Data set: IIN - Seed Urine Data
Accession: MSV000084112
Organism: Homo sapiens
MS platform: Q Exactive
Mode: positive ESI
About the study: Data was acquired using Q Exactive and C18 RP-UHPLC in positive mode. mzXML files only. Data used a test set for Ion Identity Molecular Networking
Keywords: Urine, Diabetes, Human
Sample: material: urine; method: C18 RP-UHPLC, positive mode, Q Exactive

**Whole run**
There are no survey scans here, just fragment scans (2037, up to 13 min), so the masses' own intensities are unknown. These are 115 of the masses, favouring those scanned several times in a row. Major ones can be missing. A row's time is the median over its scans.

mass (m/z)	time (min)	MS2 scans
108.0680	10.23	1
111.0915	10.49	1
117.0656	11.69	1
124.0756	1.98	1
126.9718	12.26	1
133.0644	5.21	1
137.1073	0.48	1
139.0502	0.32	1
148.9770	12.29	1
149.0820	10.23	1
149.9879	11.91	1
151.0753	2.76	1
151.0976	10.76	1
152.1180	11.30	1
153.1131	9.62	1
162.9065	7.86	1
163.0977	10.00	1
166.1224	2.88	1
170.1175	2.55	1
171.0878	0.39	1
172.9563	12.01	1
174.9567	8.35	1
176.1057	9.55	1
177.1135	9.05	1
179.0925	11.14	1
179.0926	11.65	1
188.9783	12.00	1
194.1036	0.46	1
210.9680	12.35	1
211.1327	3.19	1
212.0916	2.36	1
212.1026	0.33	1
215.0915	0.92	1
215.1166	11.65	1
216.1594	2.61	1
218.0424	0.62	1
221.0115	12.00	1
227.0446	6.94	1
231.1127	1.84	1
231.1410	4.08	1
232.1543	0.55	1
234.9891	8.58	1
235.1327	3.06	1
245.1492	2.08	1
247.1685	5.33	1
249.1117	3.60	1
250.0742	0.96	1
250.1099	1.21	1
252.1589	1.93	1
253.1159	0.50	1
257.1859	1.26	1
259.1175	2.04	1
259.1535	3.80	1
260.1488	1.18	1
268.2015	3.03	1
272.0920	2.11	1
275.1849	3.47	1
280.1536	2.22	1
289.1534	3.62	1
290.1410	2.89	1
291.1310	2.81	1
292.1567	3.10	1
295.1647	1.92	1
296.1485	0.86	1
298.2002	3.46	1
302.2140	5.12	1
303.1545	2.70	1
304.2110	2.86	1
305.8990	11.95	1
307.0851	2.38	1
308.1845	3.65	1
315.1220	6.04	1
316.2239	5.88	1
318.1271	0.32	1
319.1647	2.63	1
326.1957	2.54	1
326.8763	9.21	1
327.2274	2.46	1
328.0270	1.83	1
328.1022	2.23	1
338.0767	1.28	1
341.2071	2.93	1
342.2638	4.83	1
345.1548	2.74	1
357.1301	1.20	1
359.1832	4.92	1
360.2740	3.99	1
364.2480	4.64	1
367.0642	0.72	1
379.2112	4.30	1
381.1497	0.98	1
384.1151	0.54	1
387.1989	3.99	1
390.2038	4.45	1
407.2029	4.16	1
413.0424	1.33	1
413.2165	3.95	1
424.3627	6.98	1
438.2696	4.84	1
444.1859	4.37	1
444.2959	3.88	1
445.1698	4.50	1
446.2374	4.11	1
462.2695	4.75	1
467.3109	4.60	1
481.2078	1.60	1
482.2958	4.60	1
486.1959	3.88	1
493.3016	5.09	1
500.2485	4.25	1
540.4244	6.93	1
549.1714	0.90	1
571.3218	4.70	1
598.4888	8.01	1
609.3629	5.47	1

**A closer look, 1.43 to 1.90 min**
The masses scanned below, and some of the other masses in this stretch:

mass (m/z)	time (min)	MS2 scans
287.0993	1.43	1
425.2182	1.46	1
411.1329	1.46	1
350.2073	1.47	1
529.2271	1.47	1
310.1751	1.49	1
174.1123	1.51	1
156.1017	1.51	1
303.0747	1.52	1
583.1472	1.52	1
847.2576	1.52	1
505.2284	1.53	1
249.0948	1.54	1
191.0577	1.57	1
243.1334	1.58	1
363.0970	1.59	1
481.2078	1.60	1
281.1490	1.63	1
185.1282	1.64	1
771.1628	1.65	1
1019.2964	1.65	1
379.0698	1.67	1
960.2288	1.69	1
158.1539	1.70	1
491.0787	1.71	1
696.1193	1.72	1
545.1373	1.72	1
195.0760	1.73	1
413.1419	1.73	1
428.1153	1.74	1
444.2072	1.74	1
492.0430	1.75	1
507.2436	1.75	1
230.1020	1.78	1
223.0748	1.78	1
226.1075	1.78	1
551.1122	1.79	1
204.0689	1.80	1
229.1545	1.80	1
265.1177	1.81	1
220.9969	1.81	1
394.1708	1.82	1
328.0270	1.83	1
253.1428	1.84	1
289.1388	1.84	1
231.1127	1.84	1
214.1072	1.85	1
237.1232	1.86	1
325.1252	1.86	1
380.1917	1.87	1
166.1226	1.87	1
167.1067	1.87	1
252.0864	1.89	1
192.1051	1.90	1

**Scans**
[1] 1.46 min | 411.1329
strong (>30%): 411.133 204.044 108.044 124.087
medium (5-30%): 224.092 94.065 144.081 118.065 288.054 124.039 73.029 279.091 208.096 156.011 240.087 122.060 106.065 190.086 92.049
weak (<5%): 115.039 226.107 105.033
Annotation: C17H23N4O6S+; most likely C17H22N4O6S as [M+H]+. No structure assigned. Estimated probability 0.96. Likely class: Benzene and substituted derivatives.
Peaks: 73.029 C3H5O2+; 92.049 C6H6N+; 94.065 C6H8N+; 105.033 C7H5O+; 106.065 C7H8N+; 108.044 C6H6NO+; 115.039 C5H7O3+; 118.065 C8H8N+; 122.060 C7H8NO+; 124.039 C6H6NO2+; 124.087 C6H10N3+; 144.081 C10H10N+; 156.011 C6H6NO2S+; 190.086 C11H12NO2+; 208.096 C11H14NO3+; 224.092 C11H14NO4+; 226.107 C11H16NO4+; 240.087 C11H14NO5+; 279.091 C12H15N4O2S+; 288.054 C11H14NO6S+; 411.133 C17H23N4O6S+ precursor
Ranked candidates for C17H22N4O6S [M+H]+: Cc1cc(C)nc(NS(=O)(=O)c2ccc(NC3OCC(O)C(O)C3O)cc2)n1 (in silico), p=0.22; not listed, p=0.78

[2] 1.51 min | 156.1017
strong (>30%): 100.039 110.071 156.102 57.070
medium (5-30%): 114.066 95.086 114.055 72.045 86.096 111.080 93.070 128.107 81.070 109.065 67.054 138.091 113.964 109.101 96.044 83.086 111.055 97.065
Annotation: C8H14NO2+; most likely C8H13NO2 as [M+H]+. No structure assigned. Estimated probability 0.82.
Peaks: 57.070 C4H9+ (C4H5NO2 lost); 67.054 C5H7+ (C3H7NO2 lost); 72.045 C3H6NO+ (C5H8O lost); 81.070 C6H9+ (C2H5NO2 lost); 83.086 C6H11+ (C2H3NO2 lost); 86.096 C5H12N+ (C3H2O2 lost); 93.070 C7H9+ (CH5NO2 lost); 95.086 C7H11+ (CH3NO2 lost); 96.044 C5H6NO+ (C3H8O lost); 97.065 C6H9O+ (C2H5NO lost); 100.039 C4H6NO2+ (C4H8 lost); 109.065 C7H9O+ (CH5NO lost); 111.080 C7H11O+ (CH3NO lost); 114.055 C5H8NO2+ (C3H6 lost); 128.107 C7H14NO+ (CO lost); 138.091 C8H12NO+ (H2O lost); 156.102 C8H14NO2+ precursor

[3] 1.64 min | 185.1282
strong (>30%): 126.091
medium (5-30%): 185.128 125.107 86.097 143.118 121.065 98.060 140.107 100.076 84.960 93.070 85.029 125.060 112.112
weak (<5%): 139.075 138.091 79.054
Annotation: The ion is C9H17N2O2+. Estimated probability 1.00.
Peaks: 79.054 C6H7+; 85.029 C4H5O2+; 86.097 C5H12N+ (C4H5NO2 lost); 93.070 C7H9+ (C2H8N2O2 lost); 98.060 C5H8NO+ (C4H9NO lost); 100.076 C5H10NO+ (C4H7NO lost); 112.112 C7H14N+ (C2H3NO2 lost); 121.065 C8H9O+; 125.060 C7H9O2+ (C2H8N2 lost); 125.107 C7H13N2+ (C2H4O2 lost); 126.091 C7H12NO+ (C2H5NO lost); 138.091 C8H12NO+ (CH5NO lost); 139.075 C8H11O2+ (CH6N2 lost); 140.107 C8H14NO+ (CH3NO lost); 143.118 C7H15N2O+ (C2H2O lost); 185.128 C9H17N2O2+ precursor

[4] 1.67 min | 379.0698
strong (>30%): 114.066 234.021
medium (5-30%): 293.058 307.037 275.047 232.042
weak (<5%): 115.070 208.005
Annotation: Low-mass fragments fit 114.066 C4H8N3O+. Ranked ion formulas (unconfirmed): C15H15N4O6S+ 0.36. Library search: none.

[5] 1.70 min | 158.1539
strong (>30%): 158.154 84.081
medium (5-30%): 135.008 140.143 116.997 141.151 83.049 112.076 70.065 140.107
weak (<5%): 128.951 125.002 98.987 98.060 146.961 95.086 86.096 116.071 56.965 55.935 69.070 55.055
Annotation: The ion is C9H20NO+. Estimated probability 0.99.
Peaks: 55.055 C4H7+; 69.070 C5H9+ (C4H11NO lost); 70.065 C4H8N+ (C5H12O lost); 83.049 C5H7O+; 84.081 C5H10N+ (C4H10O lost); 86.096 C5H12N+ (C4H8O lost); 95.086 C7H11+; 140.143 C9H18N+ (H2O lost); 158.154 C9H20NO+ precursor

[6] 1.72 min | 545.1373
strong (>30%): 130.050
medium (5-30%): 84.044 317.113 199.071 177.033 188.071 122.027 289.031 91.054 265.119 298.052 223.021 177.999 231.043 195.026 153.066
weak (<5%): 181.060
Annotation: C21H29N4O9S2+; most likely C21H28N4O9S2 as [M+H]+. No structure assigned. Estimated probability 0.99. Likely class: Carboxylic acids and derivatives.
Peaks: 84.044 C4H6NO+; 91.054 C7H7+; 122.027 C3H8NO2S+; 130.050 C5H8NO3+; 153.066 C7H9N2O2+; 177.999 C5H8NO2S2+; 181.060 C8H9N2O3+; 188.071 C11H10NO2+; 199.071 C8H11N2O4+; 265.119 C13H17N2O4+
Ranked candidates for C21H28N4O9S2 [M+H]+: NC(CSSCC(NC(=O)CCC(NC(=O)Cc1ccccc1)C(=O)O)C(=O)NCC(=O)O)C(=O)O (in silico), p=0.20; not listed, p=0.80

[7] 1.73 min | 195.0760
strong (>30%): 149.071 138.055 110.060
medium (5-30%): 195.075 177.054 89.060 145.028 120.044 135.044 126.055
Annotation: C9H11N2O3+; most likely C9H10N2O3 as [M+H]+. No structure assigned. Estimated probability 0.98. Likely class: Carboxylic acids and derivatives.
Peaks: 110.060 C6H8NO+ (C3H3NO2 lost); 120.044 C7H6NO+ (C2H5NO2 lost); 126.055 C6H8NO2+ (C3H3NO lost); 135.044 C8H7O2+ (CH4N2O lost); 138.055 C7H8NO2+ (C2H3NO lost); 149.071 C8H9N2O+ (CH2O2 lost); 195.075 C9H11N2O3+ precursor

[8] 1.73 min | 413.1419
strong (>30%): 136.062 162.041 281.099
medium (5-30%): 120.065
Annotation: Neutral formula C15H20N6O8 ([M+H]+); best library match N6-Threonylcarbamoyladenosine, SMILES CC(O)C(NC(=O)Nc1ncnc2c1ncn2C1OC(CO)C(O)C1O)C(=O)O. Class: Purine nucleosides.
Peaks: 120.065 C4H10NO3+ (*NC(C(=O)O)C(C)O); 136.062 C5H6N5+ protonated adenine; 162.041 C6H4N5O+; 281.099 C10H13N6O4+ (*n1cnc2c(NC(=O)NC(C(=O)O)C(C)O)ncnc21)

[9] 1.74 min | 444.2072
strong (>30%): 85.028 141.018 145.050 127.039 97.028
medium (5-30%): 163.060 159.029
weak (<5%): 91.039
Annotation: C17H34NO12+; most likely C17H30O12 as [M+NH4]+. No structure assigned. Estimated probability 0.99. Likely class: Fatty Acyls.
Peaks: 85.028 C4H5O2+; 91.039 C3H7O3+; 97.028 C5H5O2+; 127.039 C6H7O3+; 141.018 C6H5O4+; 145.050 C6H9O4+; 159.029 C6H7O5+; 163.060 C6H11O5+

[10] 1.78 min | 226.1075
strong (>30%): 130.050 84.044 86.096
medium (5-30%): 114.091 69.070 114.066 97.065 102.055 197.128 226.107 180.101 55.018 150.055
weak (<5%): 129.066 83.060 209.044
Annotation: The ion is C11H16NO4+. Estimated probability 0.99. Likely class: Carboxylic acids and derivatives.
Peaks: 55.018 C3H3O+; 69.070 C5H9+; 84.044 C4H6NO+; 86.096 C5H12N+; 97.065 C6H9O+; 102.055 C4H8NO2+; 114.091 C6H12NO+; 130.050 C5H8NO3+ (C6H8O lost); 150.055 C8H8NO2+ (C3H8O2 lost); 180.101 C10H14NO2+ (CH2O2 lost); 226.107 C11H16NO4+ precursor

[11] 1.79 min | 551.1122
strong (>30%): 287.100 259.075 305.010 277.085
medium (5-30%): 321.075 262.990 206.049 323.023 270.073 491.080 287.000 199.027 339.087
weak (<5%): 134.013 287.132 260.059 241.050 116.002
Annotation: Ranked ion formulas (unconfirmed): C15H29N4O14P2+ 0.11. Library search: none.

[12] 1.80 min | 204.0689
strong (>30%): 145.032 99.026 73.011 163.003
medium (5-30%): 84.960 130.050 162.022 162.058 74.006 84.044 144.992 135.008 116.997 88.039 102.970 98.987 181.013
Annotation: C8H14NO3S+; most likely C8H13NO3S as [M+H]+. No structure assigned. Estimated probability 0.97. Likely class: Carboxylic acids and derivatives.
Peaks: 73.011 C3H5S+; 74.006 C2H4NS+; 84.044 C4H6NO+; 88.039 C3H6NO2+; 99.026 C5H7S+; 130.050 C5H8NO3+ (C3H6S lost); 145.032 C6H9O2S+ (C2H5NO lost); 162.022 C5H8NO3S+ (C3H6 lost); 162.058 C6H12NO2S+ (C2H2O lost)
Ranked candidates for C8H13NO3S [M+H]+: N-acetyl-S-allylcysteine, C=CCSCC(NC(C)=O)C(=O)O, p=0.48; not listed, p=0.52

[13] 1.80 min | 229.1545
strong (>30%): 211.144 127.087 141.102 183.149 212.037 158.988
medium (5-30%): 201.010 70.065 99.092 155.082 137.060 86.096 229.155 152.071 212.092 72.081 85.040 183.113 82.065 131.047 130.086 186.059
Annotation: C11H21N2O3+; most likely C11H20N2O3 as [M+H]+. No structure assigned. Estimated probability 0.95. Likely class: Carboxylic acids and derivatives.
Peaks: 70.065 C4H8N+; 72.081 C4H10N+; 82.065 C5H8N+; 85.040 C3H5N2O+; 86.096 C5H12N+; 99.092 C5H11N2+; 127.087 C6H11N2O+; 130.086 C6H12NO2+ (C5H9NO lost); 137.060 C8H9O2+; 141.102 C7H13N2O+ (C4H8O2 lost); 152.071 C8H10NO2+; 155.082 C7H11N2O2+ (C4H10O lost); 183.113 C9H15N2O2+ (C2H6O lost); 183.149 C10H19N2O+ (CH2O2 lost); 211.144 C11H19N2O2+ (H2O lost); 229.155 C11H21N2O3+ precursor

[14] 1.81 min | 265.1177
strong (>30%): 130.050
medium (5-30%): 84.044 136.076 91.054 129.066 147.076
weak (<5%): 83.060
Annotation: [M+H]+, C13H16N2O4, NC(=O)CCC(NC(=O)Cc1ccccc1)C(=O)O, Phenylacetylglutamine [level 2]. (Carboxylic acids and derivatives).
Peaks: 83.060 C4H7N2+; 84.044 C4H6NO+; 91.054 C7H7+ benzyl/tropylium; 129.066 C5H9N2O2+; 130.050 C5H8NO3+ (*C(CCC(N)=O)C(=O)O); 136.076 C8H10NO+ (*NC(=O)Cc1ccccc1); 147.076 C5H11N2O3+ (*NC(CCC(N)=O)C(=O)O)

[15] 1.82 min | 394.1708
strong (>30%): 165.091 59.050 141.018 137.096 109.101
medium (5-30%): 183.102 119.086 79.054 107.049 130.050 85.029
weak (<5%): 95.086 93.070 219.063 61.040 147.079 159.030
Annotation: C16H28NO10+; most likely C16H24O10 as [M+NH4]+. No structure assigned. Estimated probability 0.98.
Peaks: 59.050 C3H7O+; 79.054 C6H7+; 85.029 C4H5O2+; 93.070 C7H9+; 95.086 C7H11+; 107.049 C7H7O+; 109.101 C8H13+; 119.086 C9H11+; 137.096 C9H13O+; 141.018 C6H5O4+; 147.079 C10H11O+; 159.030 C6H7O5+; 165.091 C10H13O2+; 183.102 C10H15O3+

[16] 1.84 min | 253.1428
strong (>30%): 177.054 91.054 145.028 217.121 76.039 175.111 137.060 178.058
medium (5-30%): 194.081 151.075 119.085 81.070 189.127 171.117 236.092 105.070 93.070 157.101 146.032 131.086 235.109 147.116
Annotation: Losses from the precursor: 2 H2O to 217.121, CH2O2 + H2O to 189.127. Low-mass fragments fit 147.116 C11H15+, 131.086 C10H11+, 119.085 C9H11+, 105.070 C8H9+, 93.070 C7H9+, 91.054 C7H7+, 81.070 C6H9+, 76.039 C2H6NO2+. No confident formula. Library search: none.

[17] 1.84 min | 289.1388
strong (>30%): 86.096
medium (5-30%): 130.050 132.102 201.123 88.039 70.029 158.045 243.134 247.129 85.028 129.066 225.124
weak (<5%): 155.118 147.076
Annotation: C12H21N2O6+; most likely C12H20N2O6 as [M+H]+. No structure assigned. Estimated probability 0.99. Likely class: Carboxylic acids and derivatives.
Peaks: 70.029 C3H4NO+; 85.028 C4H5O2+; 86.096 C5H12N+; 88.039 C3H6NO2+; 129.066 C5H9N2O2+; 130.050 C5H8NO3+; 132.102 C6H14NO2+; 147.076 C5H11N2O3+; 155.118 C8H15N2O+; 158.045 C6H8NO4+; 201.123 C9H17N2O3+ (C3H4O3 lost); 225.124 C11H17N2O3+ (CH2O2 + H2O lost); 243.134 C11H19N2O4+ (CH2O2 lost); 247.129 C10H19N2O5+ (C2H2O lost)

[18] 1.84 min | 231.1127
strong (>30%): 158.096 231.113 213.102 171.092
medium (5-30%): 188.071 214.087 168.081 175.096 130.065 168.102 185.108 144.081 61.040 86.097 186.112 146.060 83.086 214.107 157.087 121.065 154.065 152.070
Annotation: C13H15N2O2+; most likely C13H14N2O2 as [M+H]+. No structure assigned. Estimated probability 0.85.
Peaks: 83.086 C6H11+; 121.065 C8H9O+; 130.065 C9H8N+; 144.081 C10H10N+ (C3H5NO2 lost); 146.060 C9H8NO+ (C4H7NO lost); 152.070 C8H10NO2+ (C5H5N lost); 154.065 C11H8N+ (C2H7NO2 lost); 158.096 C11H12N+ (C2H3NO2 lost); 168.081 C12H10N+ (CH5NO2 lost); 171.092 C11H11N2+ (C2H4O2 lost); 185.108 C12H13N2+ (CH2O2 lost); 188.071 C11H10NO2+ (C2H5N lost); 213.102 C13H13N2O+ (H2O lost); 214.087 C13H12NO2+ (NH3 lost); 231.113 C13H15N2O2+ precursor

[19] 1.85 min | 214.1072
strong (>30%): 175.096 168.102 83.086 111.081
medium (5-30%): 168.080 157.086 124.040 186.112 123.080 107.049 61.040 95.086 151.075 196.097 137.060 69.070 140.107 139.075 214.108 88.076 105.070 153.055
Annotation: The ion is C10H16NO4+. Estimated probability 1.00.
Peaks: 69.070 C5H9+; 83.086 C6H11+; 88.076 C4H10NO+; 95.086 C7H11+; 105.070 C8H9+; 107.049 C7H7O+; 111.081 C7H11O+; 123.080 C8H11O+ (C2H5NO3 lost); 124.040 C6H6NO2+ (C4H10O2 lost); 137.060 C8H9O2+ (C2H7NO2 lost); 139.075 C8H11O2+ (C2H5NO2 lost); 140.107 C8H14NO+ (C2H2O3 lost); 151.075 C9H11O2+ (CH5NO2 lost); 153.055 C8H9O3+ (C2H7NO lost); 157.086 C8H13O3+ (C2H3NO lost); 168.102 C9H14NO2+ (CH2O2 lost); 175.096 C8H15O4+ (C2HN lost); 186.112 C9H16NO3+ (CO lost); 196.097 C10H14NO3+ (H2O lost); 214.108 C10H16NO4+ precursor

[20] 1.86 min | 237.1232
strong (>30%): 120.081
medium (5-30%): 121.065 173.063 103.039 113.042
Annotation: C12H17N2O3+; most likely C12H16N2O3 as [M+H]+. No structure assigned. Estimated probability 0.90.
Peaks: 103.039 C4H7O3+; 120.081 C8H10N+; 121.065 C8H9O+

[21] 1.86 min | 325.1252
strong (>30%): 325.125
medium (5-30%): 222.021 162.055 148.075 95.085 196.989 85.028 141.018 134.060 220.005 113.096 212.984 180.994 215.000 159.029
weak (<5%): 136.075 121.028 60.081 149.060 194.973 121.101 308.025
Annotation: Low-mass fragments fit 121.101 C9H13+, 113.096 C7H13O+, 95.085 C7H11+, 85.028 C4H5O2+, 60.081 C3H10N+. No confident formula. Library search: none.

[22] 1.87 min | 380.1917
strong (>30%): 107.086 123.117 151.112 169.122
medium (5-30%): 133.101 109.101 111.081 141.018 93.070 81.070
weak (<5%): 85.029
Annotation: C16H30NO9+; most likely C16H26O9 as [M+NH4]+. No structure assigned. Estimated probability 0.99.
Peaks: 81.070 C6H9+; 85.029 C4H5O2+; 93.070 C7H9+; 107.086 C8H11+; 109.101 C8H13+; 111.081 C7H11O+; 123.117 C9H15+; 133.101 C10H13+; 141.018 C6H5O4+; 151.112 C10H15O+; 169.122 C10H17O2+

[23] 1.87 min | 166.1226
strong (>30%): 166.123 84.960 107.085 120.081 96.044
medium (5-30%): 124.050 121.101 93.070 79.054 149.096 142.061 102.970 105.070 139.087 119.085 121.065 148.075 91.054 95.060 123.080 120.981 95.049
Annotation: The ion is C10H16NO+. Estimated probability 0.93.
Peaks: 79.054 C6H7+ (C4H9NO lost); 91.054 C7H7+ (C3H9NO lost); 93.070 C7H9+ (C3H7NO lost); 95.049 C6H7O+ (C4H9N lost); 96.044 C5H6NO+ (C5H10 lost); 105.070 C8H9+ (C2H7NO lost); 107.085 C8H11+ (C2H5NO lost); 119.085 C9H11+ (CH5NO lost); 120.081 C8H10N+ (C2H6O lost); 121.065 C8H9O+ (C2H7N lost); 121.101 C9H13+ (CH3NO lost); 123.080 C8H11O+ (C2H5N lost); 149.096 C10H13O+ (NH3 lost); 166.123 C10H16NO+ precursor

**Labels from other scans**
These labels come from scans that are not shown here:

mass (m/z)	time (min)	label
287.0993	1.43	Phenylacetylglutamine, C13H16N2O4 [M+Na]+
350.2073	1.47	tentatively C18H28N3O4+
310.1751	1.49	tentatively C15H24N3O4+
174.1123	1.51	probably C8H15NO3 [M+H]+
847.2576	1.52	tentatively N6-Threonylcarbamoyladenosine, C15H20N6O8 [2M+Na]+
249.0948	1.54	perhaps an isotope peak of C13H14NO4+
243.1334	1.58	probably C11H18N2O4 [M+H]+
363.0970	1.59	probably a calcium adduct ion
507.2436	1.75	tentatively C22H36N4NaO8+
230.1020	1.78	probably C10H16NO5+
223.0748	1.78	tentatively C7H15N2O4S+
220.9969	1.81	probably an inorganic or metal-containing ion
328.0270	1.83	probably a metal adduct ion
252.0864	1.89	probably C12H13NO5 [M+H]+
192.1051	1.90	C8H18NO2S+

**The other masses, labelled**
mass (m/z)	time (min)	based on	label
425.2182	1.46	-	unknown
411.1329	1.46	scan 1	probably C17H22N4O6S [M+H]+
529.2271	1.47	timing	probably [2M+H]+ of the molecule that gives 287.0993 (Phenylacetylglutamine)
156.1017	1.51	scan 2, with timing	probably [M+H-H2O]+ of the molecule that gives 174.1123 (C8H15NO3)
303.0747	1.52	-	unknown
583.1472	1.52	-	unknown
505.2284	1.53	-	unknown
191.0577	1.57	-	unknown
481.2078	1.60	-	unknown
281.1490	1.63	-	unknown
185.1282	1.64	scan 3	C9H17N2O2+
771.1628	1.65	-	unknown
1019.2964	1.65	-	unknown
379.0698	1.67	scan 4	unknown
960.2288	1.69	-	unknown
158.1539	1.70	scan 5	C9H20NO+
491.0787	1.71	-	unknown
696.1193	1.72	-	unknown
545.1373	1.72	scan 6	probably C21H28N4O9S2 [M+H]+
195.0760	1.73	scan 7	probably C9H10N2O3 [M+H]+
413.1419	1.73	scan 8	putatively N6-Threonylcarbamoyladenosine, C15H20N6O8 [M+H]+
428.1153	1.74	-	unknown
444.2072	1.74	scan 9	probably C17H30O12 [M+NH4]+
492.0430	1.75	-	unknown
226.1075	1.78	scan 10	C11H16NO4+
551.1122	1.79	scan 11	unknown
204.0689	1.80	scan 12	probably C8H13NO3S [M+H]+
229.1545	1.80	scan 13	probably C11H20N2O3 [M+H]+
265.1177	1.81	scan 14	putatively Phenylacetylglutamine, C13H16N2O4 [M+H]+
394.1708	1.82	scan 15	probably C16H24O10 [M+NH4]+
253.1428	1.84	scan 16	unknown
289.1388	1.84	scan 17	probably C12H20N2O6 [M+H]+
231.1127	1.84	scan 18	probably C13H14N2O2 [M+H]+
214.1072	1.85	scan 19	C10H16NO4+
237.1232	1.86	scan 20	probably C12H16N2O3 [M+H]+
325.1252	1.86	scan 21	unknown
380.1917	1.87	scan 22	probably C16H26O9 [M+NH4]+
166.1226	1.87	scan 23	C10H16NO+
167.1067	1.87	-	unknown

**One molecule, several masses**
- At 1.43 min, 2 masses probably come from one molecule, Phenylacetylglutamine (C13H16N2O4): 287.0993 [M+Na]+ and 529.2271 [2M+H]+.
- At 1.51 min, 2 masses probably come from one molecule, C8H15NO3: 174.1123 [M+H]+ and 156.1017 [M+H-H2O]+.